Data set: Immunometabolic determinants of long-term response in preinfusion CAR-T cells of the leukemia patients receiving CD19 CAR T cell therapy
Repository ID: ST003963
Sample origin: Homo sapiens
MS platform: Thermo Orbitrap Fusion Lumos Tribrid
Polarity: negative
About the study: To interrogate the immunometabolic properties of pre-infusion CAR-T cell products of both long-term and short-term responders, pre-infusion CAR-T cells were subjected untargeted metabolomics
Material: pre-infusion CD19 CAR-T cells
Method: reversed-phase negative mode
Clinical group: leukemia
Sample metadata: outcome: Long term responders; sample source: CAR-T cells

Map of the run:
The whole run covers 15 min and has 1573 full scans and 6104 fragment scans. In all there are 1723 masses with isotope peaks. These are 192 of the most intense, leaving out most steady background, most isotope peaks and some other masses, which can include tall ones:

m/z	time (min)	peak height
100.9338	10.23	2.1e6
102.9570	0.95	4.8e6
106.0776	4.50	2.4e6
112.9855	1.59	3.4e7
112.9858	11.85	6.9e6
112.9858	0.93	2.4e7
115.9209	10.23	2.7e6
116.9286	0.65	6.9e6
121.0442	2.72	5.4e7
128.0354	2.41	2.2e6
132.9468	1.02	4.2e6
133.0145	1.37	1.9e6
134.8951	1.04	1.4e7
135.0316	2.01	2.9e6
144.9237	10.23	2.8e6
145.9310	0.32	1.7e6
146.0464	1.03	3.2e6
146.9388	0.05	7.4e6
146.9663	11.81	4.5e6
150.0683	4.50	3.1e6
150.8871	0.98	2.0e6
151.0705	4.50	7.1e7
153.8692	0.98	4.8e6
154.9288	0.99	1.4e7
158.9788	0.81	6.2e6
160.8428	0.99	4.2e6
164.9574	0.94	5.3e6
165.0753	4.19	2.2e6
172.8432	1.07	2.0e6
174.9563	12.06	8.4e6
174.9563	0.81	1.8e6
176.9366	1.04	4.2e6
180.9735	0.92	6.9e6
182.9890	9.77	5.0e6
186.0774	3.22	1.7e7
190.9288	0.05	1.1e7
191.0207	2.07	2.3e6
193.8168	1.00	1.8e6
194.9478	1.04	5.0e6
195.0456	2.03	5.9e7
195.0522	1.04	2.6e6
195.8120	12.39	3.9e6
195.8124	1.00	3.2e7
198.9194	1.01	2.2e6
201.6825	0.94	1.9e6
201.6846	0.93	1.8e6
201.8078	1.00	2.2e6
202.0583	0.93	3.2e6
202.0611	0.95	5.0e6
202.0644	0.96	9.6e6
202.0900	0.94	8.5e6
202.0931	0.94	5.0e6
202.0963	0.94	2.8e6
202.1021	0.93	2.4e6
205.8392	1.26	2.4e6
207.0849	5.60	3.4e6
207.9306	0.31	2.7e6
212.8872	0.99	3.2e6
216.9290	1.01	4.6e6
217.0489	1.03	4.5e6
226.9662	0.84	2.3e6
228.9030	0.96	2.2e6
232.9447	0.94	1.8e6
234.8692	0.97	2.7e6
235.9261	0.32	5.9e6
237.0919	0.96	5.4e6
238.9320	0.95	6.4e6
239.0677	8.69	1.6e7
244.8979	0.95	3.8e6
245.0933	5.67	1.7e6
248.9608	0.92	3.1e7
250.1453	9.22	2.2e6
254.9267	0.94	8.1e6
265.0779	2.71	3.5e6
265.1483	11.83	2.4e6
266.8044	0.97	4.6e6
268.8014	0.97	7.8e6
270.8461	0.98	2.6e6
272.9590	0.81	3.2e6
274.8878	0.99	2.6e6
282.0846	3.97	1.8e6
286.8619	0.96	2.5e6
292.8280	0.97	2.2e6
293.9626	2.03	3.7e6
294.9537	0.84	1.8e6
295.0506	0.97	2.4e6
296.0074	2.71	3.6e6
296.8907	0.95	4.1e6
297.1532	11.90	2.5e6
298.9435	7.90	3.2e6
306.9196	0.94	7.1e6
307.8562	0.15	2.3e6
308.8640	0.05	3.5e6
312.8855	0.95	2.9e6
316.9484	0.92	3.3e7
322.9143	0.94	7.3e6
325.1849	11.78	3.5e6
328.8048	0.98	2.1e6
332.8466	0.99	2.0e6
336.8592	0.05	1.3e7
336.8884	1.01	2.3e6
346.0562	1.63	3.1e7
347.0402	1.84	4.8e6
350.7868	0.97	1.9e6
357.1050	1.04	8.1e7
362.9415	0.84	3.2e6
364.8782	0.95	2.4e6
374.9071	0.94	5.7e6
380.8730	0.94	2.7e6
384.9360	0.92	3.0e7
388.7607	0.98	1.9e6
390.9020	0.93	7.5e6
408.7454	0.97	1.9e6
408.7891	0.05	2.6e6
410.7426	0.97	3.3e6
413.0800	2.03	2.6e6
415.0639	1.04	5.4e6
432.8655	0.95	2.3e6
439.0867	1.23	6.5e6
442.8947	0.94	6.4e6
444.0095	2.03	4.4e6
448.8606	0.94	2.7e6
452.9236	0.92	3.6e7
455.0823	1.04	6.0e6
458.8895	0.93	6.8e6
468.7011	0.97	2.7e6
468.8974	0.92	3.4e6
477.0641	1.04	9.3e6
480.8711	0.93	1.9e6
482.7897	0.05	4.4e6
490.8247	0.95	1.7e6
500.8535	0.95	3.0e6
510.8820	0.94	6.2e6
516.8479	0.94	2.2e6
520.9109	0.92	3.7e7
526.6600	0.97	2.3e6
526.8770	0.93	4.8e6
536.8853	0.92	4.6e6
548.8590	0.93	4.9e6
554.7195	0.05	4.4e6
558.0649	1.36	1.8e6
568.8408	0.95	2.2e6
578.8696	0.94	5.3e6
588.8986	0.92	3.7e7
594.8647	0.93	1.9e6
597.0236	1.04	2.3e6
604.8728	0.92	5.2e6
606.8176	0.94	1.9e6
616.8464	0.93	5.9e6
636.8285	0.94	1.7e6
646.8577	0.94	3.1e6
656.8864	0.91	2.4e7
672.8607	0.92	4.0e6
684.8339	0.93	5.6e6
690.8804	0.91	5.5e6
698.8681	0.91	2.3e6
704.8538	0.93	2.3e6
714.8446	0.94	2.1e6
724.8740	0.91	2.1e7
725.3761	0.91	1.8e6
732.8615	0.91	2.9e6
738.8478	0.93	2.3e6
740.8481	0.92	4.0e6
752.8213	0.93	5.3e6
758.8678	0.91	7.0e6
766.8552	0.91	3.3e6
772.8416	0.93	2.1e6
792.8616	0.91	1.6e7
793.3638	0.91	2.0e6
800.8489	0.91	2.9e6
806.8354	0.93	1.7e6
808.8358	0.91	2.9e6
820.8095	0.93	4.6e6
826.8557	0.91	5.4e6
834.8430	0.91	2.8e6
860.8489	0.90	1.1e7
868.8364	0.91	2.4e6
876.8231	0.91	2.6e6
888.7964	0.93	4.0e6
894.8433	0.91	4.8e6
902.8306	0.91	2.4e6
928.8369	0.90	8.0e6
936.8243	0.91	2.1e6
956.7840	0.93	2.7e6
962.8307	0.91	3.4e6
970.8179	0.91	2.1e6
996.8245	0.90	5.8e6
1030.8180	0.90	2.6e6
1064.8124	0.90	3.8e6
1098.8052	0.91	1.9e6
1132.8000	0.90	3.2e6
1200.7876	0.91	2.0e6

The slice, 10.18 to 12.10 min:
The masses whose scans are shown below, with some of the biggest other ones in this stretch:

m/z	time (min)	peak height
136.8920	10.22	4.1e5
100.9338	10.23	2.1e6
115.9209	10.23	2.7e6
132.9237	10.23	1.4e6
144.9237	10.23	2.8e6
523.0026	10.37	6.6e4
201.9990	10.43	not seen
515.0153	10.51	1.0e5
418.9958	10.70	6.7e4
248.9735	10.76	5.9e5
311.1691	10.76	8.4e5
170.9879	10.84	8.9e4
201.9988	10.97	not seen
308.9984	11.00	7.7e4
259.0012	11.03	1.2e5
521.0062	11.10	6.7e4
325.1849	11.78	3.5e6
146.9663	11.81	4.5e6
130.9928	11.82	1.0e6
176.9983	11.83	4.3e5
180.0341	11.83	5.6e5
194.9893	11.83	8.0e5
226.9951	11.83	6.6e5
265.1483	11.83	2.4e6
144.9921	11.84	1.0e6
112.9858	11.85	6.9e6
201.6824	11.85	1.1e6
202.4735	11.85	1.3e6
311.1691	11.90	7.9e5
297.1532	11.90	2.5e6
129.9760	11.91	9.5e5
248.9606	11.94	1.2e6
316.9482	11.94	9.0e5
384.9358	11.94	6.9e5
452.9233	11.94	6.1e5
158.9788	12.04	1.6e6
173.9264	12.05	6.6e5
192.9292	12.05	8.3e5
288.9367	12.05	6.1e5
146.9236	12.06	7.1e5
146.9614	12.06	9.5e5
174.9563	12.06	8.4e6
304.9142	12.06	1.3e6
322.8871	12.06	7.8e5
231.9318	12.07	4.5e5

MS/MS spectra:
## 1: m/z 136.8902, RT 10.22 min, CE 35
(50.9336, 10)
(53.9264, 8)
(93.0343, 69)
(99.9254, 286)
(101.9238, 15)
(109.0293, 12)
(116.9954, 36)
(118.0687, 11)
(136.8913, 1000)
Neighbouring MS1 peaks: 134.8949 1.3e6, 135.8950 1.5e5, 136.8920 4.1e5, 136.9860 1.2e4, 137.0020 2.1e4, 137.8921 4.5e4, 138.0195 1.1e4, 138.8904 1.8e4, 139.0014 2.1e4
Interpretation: Likely inorganic or metal-containing ion. Confidence 0.80.

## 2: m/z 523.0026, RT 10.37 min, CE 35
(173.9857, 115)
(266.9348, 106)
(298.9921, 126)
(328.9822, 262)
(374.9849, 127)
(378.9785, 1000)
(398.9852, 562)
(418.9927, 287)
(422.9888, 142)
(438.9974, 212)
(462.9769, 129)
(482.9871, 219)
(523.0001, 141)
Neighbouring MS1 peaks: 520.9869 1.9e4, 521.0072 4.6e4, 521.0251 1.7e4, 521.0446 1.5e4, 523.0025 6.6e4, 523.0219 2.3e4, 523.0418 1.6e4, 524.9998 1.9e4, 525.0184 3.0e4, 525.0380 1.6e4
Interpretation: Likely inorganic or metal-containing ion. Confidence 0.80.

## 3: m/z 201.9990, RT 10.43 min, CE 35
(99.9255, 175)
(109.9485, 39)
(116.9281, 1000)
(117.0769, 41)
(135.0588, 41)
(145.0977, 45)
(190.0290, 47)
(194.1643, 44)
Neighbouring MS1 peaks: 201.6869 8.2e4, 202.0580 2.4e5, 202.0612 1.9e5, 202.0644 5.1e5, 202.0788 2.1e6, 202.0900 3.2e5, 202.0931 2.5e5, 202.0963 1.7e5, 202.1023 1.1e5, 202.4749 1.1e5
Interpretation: Likely inorganic or metal-containing ion. Confidence 0.65.

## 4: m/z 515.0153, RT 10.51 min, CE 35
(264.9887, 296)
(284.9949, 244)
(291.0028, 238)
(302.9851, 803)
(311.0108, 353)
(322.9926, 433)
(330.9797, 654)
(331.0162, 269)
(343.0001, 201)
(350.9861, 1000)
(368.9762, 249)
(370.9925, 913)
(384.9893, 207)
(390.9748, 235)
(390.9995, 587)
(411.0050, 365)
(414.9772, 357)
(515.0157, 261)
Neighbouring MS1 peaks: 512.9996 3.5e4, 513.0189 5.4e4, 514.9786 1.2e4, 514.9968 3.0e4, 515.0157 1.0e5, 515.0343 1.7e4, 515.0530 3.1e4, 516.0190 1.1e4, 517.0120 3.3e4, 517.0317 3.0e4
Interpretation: Likely metal adduct ion. Confidence 0.76.

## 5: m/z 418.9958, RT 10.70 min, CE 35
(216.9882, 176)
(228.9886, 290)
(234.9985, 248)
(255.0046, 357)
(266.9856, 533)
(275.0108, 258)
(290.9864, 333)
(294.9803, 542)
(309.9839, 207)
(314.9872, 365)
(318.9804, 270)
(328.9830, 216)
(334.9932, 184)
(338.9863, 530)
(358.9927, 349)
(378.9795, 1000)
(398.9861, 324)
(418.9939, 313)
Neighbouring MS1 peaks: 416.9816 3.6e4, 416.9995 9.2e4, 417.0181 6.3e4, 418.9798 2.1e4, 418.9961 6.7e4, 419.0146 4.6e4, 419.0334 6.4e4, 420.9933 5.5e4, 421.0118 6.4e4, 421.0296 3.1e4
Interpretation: Likely metal adduct ion. Confidence 0.58. The spectrum may be mixed.

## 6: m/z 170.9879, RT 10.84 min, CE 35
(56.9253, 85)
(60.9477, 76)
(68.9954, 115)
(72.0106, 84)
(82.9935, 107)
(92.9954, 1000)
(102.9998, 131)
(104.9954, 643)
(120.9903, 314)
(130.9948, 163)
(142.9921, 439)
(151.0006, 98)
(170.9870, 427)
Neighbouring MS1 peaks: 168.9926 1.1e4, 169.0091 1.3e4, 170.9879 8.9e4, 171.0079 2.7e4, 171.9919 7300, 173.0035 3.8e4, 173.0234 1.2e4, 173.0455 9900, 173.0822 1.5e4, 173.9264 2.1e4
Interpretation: Best ion formula, uncertain: C5F5O-. Confidence 0.82.
Assigned peaks:
68.9954 CF3-
82.9935 C4FO- loss of CF4
92.9954 C3F3- loss of C2F2O
104.9954 C4F3- loss of CF2O
120.9903 C4F3O- loss of CF2
142.9921 C4F5- loss of CO
170.9870 precursor
Structure candidates for C5HF5O [M-H]-, most likely first:
3,4,4,5,5-pentafluorocyclopent-2-en-1-one, O=C1C=C(F)C(F)(F)C1(F)F: 0.07
2,3,4,5,6-pentafluoro-2H-pyran, FC1=C(F)C(F)=C(F)C(F)O1: 0.04
O=C1C(F)=CC(F)(F)C1(F)F (in silico): 0.04
none of these: 0.85

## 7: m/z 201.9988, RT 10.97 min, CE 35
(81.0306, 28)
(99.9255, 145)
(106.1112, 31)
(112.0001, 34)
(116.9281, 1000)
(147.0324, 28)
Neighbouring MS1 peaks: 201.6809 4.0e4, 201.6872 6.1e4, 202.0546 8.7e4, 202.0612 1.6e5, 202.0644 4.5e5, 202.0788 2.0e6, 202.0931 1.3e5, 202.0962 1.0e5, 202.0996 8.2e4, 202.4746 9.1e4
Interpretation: Likely inorganic or metal-containing ion. Confidence 0.65.

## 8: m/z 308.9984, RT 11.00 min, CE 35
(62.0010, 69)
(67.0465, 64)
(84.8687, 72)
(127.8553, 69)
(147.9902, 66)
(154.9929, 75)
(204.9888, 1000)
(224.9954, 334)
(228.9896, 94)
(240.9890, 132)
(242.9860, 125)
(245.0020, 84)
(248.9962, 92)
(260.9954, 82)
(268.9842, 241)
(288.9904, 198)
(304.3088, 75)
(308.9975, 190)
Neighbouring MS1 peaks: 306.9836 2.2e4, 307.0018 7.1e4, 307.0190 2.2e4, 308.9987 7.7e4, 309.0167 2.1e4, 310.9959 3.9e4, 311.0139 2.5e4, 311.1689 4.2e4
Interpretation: Best ion formula, uncertain: C7H5F7NaO4-. This ion alone may not settle the call. Confidence 0.75.
Assigned peaks:
224.9954 C6H3F5NaO2- loss of CH2F2O2
228.9896 C5H3F5NaO3- loss of C2H2F2O
240.9890 C6H3F5NaO3- loss of CH2F2O
242.9860 C6H2F6NaO2- loss of CH3FO2
248.9962 C5H4F6NaO3- loss of C2HFO
260.9954 C6H4F6NaO3- loss of CHFO
288.9904 C7H4F6NaO4- loss of HF
308.9975 precursor

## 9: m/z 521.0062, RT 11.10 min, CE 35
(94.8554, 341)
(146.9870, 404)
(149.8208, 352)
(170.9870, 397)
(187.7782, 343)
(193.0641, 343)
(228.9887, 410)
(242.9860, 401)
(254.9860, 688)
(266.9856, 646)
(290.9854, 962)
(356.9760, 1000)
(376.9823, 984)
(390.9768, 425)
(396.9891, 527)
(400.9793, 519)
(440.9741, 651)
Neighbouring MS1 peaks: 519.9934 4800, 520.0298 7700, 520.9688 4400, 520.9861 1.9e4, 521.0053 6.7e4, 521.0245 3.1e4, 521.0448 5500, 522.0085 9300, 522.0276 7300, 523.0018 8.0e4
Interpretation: Likely inorganic or metal-containing ion. Confidence 0.65.

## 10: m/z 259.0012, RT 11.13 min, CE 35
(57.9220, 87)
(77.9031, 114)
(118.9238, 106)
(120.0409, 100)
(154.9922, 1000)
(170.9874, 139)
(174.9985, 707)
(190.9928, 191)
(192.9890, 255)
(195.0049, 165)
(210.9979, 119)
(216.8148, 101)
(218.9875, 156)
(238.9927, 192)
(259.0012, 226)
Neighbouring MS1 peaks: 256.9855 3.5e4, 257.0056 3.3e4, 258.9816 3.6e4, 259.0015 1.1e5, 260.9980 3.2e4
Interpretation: Losses from the precursor: HF to 238.9927, CH4S to 210.9979.

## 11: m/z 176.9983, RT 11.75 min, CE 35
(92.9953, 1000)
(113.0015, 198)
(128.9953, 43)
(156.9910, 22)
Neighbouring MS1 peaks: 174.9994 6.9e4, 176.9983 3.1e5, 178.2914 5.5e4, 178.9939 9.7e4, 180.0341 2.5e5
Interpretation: The ion is C4H2F5O2-. Confidence 0.99.
Assigned peaks:
92.9953 C3F3- loss of CH2F2O2
113.0015 C3HF4- loss of CHFO2

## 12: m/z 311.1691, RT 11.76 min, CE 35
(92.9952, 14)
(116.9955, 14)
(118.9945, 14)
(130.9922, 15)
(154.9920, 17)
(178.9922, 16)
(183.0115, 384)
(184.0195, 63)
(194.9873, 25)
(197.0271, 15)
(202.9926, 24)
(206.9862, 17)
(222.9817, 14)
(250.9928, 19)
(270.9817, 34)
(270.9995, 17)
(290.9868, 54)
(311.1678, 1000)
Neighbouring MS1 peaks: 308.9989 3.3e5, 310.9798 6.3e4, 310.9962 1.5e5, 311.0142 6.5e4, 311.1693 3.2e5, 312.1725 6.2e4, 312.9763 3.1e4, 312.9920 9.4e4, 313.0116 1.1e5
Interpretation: Ion C17H27O3S-, likely [M-H]- of C17H28O3S; structure open. Confidence 0.99. Class: Benzene and substituted derivatives.
Assigned peaks:
183.0115 C8H7O3S-
184.0195 C8H8O3S-•
311.1678 precursor

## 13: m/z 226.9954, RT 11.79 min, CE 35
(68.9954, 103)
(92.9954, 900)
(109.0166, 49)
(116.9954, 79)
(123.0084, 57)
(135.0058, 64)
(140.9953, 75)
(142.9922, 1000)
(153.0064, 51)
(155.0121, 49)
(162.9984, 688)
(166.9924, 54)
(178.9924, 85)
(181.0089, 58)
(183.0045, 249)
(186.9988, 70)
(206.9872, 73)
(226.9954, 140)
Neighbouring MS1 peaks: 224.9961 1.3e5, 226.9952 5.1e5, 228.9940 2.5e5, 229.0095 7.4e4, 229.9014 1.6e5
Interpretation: The ion is C5H2F7O2-. Confidence 0.97.
Assigned peaks:
68.9954 CF3-
92.9954 C3F3-
116.9954 C5F3-
142.9922 C4F5- loss of CH2F2O2
162.9984 C4HF6- loss of CHFO2
166.9924 C3HF6O- loss of C2HFO
178.9924 C4HF6O- loss of CHFO
183.0045 C4H2F7- loss of CO2
206.9872 C5HF6O2- loss of HF
226.9954 precursor

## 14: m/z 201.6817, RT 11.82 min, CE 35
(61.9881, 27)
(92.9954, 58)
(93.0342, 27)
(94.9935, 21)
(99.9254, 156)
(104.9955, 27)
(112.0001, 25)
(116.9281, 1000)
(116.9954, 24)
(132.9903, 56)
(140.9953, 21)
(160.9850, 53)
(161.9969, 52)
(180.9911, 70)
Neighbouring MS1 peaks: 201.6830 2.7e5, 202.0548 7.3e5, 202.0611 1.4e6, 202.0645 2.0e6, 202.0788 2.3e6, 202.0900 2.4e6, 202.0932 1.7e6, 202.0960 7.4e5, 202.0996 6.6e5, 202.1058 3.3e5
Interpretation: Likely inorganic or metal-containing ion. Confidence 0.80. The spectrum may be mixed.

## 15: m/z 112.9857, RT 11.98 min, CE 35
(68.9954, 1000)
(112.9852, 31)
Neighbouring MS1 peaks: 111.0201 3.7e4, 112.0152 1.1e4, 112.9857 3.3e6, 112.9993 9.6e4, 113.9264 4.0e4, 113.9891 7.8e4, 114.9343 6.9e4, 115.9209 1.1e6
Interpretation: The ion is C2F3O2-. Confidence 0.97. Class: Carboxylic acids and derivatives. May be an in-source fragment.
Assigned peaks:
68.9954 CF3- loss of CO2
112.9852 precursor

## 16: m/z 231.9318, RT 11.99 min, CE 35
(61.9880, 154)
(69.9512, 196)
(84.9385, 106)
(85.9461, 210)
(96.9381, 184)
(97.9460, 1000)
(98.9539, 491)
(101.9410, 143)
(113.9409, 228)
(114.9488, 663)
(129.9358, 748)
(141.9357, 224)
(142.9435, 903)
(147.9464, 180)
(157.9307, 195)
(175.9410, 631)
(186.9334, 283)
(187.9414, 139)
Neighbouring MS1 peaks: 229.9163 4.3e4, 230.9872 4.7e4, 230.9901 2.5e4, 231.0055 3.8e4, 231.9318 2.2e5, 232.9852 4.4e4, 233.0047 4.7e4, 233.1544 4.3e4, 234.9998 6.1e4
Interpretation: Likely inorganic or metal-containing ion. Confidence 0.80.

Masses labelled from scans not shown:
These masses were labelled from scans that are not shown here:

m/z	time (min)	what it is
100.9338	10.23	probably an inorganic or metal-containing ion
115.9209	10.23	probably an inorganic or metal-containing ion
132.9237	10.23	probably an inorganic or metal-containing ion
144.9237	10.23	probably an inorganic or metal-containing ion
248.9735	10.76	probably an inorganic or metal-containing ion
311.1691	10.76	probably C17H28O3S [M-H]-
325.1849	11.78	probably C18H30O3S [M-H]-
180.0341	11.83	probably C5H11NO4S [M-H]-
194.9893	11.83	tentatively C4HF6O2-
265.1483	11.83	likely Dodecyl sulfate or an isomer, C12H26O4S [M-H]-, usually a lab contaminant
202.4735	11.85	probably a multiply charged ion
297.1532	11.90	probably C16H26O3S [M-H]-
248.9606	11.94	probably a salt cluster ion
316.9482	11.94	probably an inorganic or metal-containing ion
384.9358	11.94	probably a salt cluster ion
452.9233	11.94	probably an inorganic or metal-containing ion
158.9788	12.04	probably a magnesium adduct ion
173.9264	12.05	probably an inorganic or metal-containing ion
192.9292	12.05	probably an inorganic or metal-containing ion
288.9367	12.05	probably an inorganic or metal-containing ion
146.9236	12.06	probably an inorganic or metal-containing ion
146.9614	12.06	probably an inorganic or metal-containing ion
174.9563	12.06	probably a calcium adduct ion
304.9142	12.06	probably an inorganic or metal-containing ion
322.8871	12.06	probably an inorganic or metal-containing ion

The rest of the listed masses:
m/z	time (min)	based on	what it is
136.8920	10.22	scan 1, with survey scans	probably an isotope peak of 134.8949
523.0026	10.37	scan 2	probably an inorganic or metal-containing ion
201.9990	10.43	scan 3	probably an inorganic or metal-containing ion (not in the survey scan, so doubtful)
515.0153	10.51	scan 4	probably a metal adduct ion
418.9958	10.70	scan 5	probably a metal adduct ion
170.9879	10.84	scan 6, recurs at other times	tentatively C5F5O- (perhaps background, or a peak's tail)
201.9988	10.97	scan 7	probably an inorganic or metal-containing ion (not in the survey scan, so doubtful)
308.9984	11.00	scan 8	tentatively C7H5F7NaO4-
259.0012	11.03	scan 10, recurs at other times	not assigned (perhaps background, or a peak's tail)
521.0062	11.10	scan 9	probably an inorganic or metal-containing ion
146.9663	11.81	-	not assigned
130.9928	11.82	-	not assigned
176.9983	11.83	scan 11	C4H2F5O2-
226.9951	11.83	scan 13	C5H2F7O2-
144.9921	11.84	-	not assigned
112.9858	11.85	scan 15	C2F3O2-
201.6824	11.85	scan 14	probably an inorganic or metal-containing ion
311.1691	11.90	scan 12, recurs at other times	probably C17H28O3S [M-H]- (perhaps background, or a peak's tail)
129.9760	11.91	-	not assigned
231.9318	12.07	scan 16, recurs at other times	probably an inorganic or metal-containing ion (perhaps background, or a peak's tail)